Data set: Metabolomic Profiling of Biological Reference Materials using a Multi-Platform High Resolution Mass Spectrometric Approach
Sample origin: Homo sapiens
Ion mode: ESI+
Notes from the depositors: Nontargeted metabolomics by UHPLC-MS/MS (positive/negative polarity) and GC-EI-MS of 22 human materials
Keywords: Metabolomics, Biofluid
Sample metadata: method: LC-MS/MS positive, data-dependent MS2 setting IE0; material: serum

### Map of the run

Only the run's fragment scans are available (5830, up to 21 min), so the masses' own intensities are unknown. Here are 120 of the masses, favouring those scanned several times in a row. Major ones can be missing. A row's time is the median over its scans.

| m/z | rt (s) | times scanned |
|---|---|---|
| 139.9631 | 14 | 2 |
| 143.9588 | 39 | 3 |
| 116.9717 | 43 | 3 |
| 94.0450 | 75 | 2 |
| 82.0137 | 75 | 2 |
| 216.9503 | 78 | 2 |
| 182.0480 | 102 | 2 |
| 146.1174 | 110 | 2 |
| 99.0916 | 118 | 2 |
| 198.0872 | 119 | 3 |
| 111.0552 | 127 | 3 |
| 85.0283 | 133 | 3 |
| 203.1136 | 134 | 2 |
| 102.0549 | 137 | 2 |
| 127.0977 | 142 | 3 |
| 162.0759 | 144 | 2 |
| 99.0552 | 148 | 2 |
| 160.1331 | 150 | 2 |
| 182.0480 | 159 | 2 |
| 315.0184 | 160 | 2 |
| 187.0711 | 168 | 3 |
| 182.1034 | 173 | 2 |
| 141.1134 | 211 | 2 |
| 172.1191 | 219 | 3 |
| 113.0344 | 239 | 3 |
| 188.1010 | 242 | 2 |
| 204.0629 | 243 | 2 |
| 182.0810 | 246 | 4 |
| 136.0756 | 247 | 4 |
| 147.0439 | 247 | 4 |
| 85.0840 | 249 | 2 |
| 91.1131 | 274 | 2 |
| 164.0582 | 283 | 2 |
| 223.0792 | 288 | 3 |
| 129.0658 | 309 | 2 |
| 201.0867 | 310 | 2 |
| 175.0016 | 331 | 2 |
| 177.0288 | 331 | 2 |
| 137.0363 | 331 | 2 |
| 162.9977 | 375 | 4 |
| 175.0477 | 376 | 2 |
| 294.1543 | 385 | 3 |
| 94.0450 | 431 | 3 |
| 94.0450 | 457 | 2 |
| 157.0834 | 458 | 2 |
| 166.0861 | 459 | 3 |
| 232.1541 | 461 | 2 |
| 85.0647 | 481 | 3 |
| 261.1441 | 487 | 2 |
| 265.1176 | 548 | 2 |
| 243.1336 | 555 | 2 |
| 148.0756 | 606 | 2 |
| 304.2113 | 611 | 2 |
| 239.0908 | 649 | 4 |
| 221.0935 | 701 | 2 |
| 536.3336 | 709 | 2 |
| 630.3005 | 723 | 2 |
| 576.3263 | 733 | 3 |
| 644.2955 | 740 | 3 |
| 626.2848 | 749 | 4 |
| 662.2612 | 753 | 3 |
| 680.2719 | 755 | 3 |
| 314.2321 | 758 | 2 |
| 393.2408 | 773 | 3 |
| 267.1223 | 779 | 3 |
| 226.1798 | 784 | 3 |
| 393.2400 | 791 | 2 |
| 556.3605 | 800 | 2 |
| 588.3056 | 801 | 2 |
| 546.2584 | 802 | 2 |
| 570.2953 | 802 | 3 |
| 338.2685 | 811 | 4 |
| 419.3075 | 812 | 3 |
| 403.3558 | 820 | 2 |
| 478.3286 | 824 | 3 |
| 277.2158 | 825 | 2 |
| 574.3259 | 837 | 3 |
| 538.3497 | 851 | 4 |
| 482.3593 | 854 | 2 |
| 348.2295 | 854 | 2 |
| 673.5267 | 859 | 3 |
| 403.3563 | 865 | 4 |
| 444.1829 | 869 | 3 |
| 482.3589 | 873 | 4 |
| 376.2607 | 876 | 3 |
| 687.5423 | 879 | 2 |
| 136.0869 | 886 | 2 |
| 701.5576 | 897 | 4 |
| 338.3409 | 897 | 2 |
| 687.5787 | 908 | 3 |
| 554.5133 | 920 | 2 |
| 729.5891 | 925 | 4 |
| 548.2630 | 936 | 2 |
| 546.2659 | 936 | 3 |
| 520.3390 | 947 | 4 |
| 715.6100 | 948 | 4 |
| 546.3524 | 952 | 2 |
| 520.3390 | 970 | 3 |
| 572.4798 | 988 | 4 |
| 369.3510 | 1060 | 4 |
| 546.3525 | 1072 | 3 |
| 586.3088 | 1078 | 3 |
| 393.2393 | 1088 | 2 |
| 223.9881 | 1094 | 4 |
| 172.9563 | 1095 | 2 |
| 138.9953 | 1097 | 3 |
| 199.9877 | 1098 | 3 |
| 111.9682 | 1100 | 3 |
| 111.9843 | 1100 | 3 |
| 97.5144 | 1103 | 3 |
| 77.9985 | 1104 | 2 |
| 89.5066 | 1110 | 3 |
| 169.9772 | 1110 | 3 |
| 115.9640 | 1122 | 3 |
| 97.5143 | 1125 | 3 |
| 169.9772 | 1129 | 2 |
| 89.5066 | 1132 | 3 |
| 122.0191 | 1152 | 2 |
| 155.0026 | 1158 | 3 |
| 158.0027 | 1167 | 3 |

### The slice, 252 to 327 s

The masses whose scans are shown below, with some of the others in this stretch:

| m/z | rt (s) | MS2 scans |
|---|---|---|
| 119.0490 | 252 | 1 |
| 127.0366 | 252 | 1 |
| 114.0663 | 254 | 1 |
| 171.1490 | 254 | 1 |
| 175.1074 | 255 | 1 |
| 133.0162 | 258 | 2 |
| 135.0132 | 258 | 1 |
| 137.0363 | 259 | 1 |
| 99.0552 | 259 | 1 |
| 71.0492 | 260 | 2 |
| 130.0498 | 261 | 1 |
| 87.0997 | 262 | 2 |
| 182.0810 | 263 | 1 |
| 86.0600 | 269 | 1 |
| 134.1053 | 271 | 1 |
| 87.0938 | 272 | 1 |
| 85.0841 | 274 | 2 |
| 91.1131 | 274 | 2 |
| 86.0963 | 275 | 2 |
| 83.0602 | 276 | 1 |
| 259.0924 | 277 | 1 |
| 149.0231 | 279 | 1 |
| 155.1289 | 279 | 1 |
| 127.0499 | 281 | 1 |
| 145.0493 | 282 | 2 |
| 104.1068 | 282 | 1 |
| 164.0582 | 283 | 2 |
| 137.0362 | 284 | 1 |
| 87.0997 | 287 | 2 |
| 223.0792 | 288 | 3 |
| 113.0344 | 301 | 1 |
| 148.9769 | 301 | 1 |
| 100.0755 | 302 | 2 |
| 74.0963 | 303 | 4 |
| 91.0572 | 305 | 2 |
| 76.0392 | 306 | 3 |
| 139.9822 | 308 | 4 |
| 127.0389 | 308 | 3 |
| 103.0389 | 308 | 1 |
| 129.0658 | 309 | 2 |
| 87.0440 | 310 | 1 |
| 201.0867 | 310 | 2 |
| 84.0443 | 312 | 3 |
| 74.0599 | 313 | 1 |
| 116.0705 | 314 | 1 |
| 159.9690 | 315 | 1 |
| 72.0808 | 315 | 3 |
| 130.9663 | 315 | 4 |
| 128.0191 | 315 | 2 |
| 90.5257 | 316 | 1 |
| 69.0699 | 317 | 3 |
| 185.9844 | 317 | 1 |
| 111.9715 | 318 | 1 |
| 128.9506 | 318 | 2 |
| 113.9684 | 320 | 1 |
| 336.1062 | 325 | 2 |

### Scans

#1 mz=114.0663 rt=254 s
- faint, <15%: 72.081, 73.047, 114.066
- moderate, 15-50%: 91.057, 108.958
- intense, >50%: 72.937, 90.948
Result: The ion is C4H8N3O+. This scan alone may not settle the call. Much of the strong signal is not assigned to this ion.

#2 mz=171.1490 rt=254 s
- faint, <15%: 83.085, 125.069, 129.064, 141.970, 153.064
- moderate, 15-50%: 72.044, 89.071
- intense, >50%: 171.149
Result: Likely formula C9H18N2O ([M+H]+, ion C9H19N2O+).
Assigned peaks:
m/z 72.044 C3H6NO+ (C6H13N lost)
m/z 83.085 C6H11+ (C3H8N2O lost)
m/z 89.071 C3H9N2O+ (C6H10 lost)
m/z 171.149 precursor
Structure candidates for C9H18N2O [M+H]+, most likely first:
3-Cyclohexyl-1,1-dimethylurea, CN(C)C(=O)NC1CCCCC1, p=0.27
something else, p=0.73

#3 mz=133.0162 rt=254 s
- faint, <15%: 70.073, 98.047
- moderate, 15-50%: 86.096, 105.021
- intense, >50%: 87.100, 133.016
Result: Neutral losses: CO to 105.021. No formula scored well. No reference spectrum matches.

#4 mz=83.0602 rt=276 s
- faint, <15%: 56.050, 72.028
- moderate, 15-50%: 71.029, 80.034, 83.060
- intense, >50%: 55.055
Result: Likely formula C4H6N2 ([M+H]+, ion C4H7N2+).

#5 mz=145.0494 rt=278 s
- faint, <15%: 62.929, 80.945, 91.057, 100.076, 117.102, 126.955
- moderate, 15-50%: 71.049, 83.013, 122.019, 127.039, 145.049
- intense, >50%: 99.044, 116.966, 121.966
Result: The ion is C6H9O4+.

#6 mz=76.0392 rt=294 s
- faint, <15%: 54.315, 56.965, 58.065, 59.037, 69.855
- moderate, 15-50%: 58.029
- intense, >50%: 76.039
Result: [M+H]+ of C2H5NO2; a weak lead is Glycine, NCC(=O)O or something close to it.
Assigned peaks:
m/z 58.029 C2H4NO+ (H2O lost)
m/z 76.039 precursor
Structure candidates for C2H5NO2 [M+H]+, most likely first:
Glycine, NCC(=O)O, p=0.37
2-hydroxyacetamide, NC(=O)CO, p=0.08
Acetohydroxamic acid, CC(=O)NO, p=0.04
something else, p=0.51

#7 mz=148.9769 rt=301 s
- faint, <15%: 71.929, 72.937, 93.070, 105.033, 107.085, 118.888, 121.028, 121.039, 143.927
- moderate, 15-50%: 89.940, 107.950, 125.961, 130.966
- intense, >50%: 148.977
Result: Likely inorganic or metal-containing ion.

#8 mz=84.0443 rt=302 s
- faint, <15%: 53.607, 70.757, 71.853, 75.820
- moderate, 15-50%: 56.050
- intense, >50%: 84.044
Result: Likely formula C4H5NO ([M+H]+, ion C4H6NO+). This scan alone may not settle the call.
Assigned peaks:
m/z 56.050 C3H6N+ (CO lost)
m/z 84.044 precursor

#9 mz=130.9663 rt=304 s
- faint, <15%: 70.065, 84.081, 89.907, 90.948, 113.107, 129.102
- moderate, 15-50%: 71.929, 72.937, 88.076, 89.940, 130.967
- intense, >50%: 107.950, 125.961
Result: Likely inorganic or metal-containing ion.

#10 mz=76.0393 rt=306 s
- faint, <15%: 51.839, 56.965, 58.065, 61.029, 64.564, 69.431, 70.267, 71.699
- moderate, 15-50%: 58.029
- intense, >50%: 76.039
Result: [M+H]+ of C2H5NO2; a weak lead is Glycine, NCC(=O)O or something close to it.

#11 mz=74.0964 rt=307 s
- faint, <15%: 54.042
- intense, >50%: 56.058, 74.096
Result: The ion is C4H12N+.

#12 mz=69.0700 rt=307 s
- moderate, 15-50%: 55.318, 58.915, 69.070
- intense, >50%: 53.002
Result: Tentative composition C5H9+. This scan alone may not settle the call.

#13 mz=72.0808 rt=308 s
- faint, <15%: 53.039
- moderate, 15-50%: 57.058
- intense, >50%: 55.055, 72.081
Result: The ion is C4H10N+.
Assigned peaks:
m/z 55.055 C4H7+ (NH3 lost)
m/z 72.081 precursor

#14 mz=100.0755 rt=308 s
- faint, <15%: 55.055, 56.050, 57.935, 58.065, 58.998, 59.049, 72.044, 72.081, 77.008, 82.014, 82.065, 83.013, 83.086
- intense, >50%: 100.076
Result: The ion is C5H10NO+.

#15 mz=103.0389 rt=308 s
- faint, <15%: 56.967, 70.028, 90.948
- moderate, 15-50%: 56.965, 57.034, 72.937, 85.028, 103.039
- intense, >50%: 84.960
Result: Likely formula C4H6O3 ([M+H]+, ion C4H7O3+). Much of the strong signal is not assigned to this ion.

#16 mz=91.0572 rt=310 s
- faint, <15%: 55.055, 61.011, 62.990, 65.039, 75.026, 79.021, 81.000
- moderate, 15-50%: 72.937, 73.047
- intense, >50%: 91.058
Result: Neutral losses: H2O to 73.047. No formula scored well. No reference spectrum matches.

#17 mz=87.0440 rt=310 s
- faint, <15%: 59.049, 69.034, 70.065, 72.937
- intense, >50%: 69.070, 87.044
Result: Likely formula C4H6O2 ([M+H]+, ion C4H7O2+).

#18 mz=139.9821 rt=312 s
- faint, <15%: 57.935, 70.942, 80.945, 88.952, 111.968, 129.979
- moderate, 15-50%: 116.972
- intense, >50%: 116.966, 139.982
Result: Likely inorganic or metal-containing ion.

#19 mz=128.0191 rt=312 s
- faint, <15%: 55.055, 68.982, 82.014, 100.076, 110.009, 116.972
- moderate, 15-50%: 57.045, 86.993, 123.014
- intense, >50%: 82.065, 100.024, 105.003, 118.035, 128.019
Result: Likely magnesium adduct ion: MgC3H6NO3+.

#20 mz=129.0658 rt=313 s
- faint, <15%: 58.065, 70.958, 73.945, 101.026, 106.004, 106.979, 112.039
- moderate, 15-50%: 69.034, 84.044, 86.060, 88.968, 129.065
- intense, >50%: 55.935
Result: The ion is C5H9N2O2+.

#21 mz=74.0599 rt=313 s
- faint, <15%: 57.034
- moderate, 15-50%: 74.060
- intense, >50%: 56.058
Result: The ion is C3H8NO+. May be an in-source fragment.

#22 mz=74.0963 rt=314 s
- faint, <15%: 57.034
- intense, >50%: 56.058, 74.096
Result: The ion is C4H12N+.

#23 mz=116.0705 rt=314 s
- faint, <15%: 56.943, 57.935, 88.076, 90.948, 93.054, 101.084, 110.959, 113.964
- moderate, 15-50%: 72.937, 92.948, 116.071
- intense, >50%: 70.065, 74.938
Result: [M+H]+ of C5H9NO2, probably Proline, O=C(O)C1CCCN1.

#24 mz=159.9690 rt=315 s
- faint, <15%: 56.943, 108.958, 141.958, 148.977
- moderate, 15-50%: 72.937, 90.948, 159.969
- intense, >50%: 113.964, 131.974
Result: Likely inorganic or metal-containing ion.

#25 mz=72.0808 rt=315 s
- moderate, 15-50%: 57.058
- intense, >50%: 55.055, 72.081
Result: The ion is C4H10N+.
Assigned peaks:
m/z 55.055 C4H7+ (NH3 lost)
m/z 72.081 precursor

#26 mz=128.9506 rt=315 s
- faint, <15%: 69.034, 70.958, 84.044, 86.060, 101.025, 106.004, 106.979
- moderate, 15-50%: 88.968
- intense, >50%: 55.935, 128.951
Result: Likely iron adduct ion: FeC2H3NO2+.

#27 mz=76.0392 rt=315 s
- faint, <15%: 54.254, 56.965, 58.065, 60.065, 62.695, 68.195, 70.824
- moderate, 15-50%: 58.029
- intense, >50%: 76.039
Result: The ion is C2H6NO2+. This scan alone may not settle the call.

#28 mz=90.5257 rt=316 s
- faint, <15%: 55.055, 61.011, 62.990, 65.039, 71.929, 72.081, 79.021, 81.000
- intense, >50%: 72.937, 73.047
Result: No formula scored well. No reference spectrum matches.

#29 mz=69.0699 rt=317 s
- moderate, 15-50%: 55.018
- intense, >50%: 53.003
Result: Tentative composition C5H9+. This scan alone may not settle the call.

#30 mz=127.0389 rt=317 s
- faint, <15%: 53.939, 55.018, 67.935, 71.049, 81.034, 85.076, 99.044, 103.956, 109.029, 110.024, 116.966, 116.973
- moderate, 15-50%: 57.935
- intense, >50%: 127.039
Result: The ion is C6H7O3+.

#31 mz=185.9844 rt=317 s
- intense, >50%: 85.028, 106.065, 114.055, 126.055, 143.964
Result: Likely iron adduct ion: FeC5H8NO3+. This scan alone may not settle the call.

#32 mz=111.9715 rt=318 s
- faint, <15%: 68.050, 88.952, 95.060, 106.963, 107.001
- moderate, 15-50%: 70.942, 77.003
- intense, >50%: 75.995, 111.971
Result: Neutral losses: HCl to 75.995. No formula scored well. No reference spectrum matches.

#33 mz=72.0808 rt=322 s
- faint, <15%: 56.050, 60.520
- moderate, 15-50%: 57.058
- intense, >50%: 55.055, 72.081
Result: Likely formula C4H9N ([M+H]+, ion C4H10N+).
Assigned peaks:
m/z 55.055 C4H7+ (NH3 lost)
m/z 56.050 C3H6N+ (CH4 lost)
m/z 72.081 precursor
Structure candidates, most likely first:
Pyrrolidine, C1CCNC1 as [M+H]+, p=0.19
1-amino-2-methylpropan-2-ol, CC(C)(O)CN as [M+H-H2O]+, p=0.05
something else, p=0.76

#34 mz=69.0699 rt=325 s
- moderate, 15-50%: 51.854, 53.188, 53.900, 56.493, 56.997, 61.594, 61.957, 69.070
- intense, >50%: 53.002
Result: Tentative composition C5H9+. This scan alone may not settle the call.

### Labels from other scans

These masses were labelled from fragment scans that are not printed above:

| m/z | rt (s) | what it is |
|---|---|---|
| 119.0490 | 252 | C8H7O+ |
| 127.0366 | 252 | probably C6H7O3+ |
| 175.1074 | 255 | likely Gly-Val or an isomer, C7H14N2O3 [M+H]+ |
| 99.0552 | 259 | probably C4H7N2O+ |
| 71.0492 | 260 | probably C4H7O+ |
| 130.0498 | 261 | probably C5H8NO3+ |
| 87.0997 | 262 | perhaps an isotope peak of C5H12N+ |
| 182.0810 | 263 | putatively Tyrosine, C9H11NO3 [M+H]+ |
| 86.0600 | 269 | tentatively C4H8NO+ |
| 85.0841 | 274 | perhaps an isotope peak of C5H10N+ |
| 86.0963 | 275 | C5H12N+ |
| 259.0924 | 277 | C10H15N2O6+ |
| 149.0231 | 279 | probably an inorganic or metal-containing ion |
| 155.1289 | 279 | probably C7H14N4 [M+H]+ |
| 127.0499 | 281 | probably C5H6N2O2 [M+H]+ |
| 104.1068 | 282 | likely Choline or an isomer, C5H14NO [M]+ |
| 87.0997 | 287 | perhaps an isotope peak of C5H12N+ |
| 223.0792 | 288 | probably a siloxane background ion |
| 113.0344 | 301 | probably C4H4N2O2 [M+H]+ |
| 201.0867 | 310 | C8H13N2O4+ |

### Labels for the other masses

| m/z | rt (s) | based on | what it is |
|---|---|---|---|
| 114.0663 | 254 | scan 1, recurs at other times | probably C4H8N3O+ (the spectrum may be mixed) (perhaps background, or a peak's tail) |
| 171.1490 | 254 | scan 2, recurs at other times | probably C9H18N2O [M+H]+ (perhaps background, or a peak's tail) |
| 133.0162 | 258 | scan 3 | not assigned |
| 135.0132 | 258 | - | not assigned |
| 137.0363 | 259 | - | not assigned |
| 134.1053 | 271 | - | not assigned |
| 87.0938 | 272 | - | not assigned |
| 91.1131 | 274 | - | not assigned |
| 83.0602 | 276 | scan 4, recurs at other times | probably C4H6N2 [M+H]+ (perhaps background, or a peak's tail) |
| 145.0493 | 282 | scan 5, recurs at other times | probably C6H9O4+ (perhaps background, or a peak's tail) |
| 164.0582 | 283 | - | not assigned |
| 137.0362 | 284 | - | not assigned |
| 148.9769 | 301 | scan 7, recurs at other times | probably an inorganic or metal-containing ion (perhaps background, or a peak's tail) |
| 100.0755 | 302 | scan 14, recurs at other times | probably C5H10NO+ (perhaps background, or a peak's tail) |
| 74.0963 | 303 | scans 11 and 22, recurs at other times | probably C4H12N+ (perhaps background, or a peak's tail) |
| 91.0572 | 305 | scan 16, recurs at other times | not assigned (perhaps background, or a peak's tail) |
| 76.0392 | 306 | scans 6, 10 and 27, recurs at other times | tentatively Glycine or an isomer, C2H5NO2 [M+H]+ (perhaps background, or a peak's tail) |
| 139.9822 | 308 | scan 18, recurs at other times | probably an inorganic or metal-containing ion (perhaps background, or a peak's tail) |
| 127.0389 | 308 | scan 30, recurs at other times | probably C6H7O3+ (perhaps background, or a peak's tail) |
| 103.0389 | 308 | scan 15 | probably C4H6O3 [M+H]+ (the spectrum may be mixed) |
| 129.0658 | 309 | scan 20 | probably C5H9N2O2+ |
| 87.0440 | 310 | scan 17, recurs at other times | probably C4H6O2 [M+H]+ (perhaps background, or a peak's tail) |
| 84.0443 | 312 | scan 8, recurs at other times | probably C4H5NO [M+H]+ (perhaps background, or a peak's tail) |
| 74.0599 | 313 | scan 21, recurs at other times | probably C3H8NO+ (perhaps background, or a peak's tail) |
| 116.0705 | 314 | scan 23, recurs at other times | likely Proline, C5H9NO2 [M+H]+ (perhaps background, or a peak's tail) |
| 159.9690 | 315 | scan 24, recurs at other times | probably an inorganic or metal-containing ion (perhaps background, or a peak's tail) |
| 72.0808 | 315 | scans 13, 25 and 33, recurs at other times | probably C4H9N [M+H]+ (perhaps background, or a peak's tail) |
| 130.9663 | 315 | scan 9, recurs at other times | probably an inorganic or metal-containing ion (perhaps background, or a peak's tail) |
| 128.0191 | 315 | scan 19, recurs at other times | probably a magnesium adduct ion (perhaps background, or a peak's tail) |
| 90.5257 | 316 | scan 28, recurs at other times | not assigned (perhaps background, or a peak's tail) |
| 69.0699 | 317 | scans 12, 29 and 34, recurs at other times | tentatively C5H9+ (perhaps background, or a peak's tail) |
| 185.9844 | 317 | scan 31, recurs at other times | probably an iron adduct ion (perhaps background, or a peak's tail) |
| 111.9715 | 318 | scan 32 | not assigned |
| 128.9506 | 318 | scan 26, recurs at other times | probably an iron adduct ion (perhaps background, or a peak's tail) |
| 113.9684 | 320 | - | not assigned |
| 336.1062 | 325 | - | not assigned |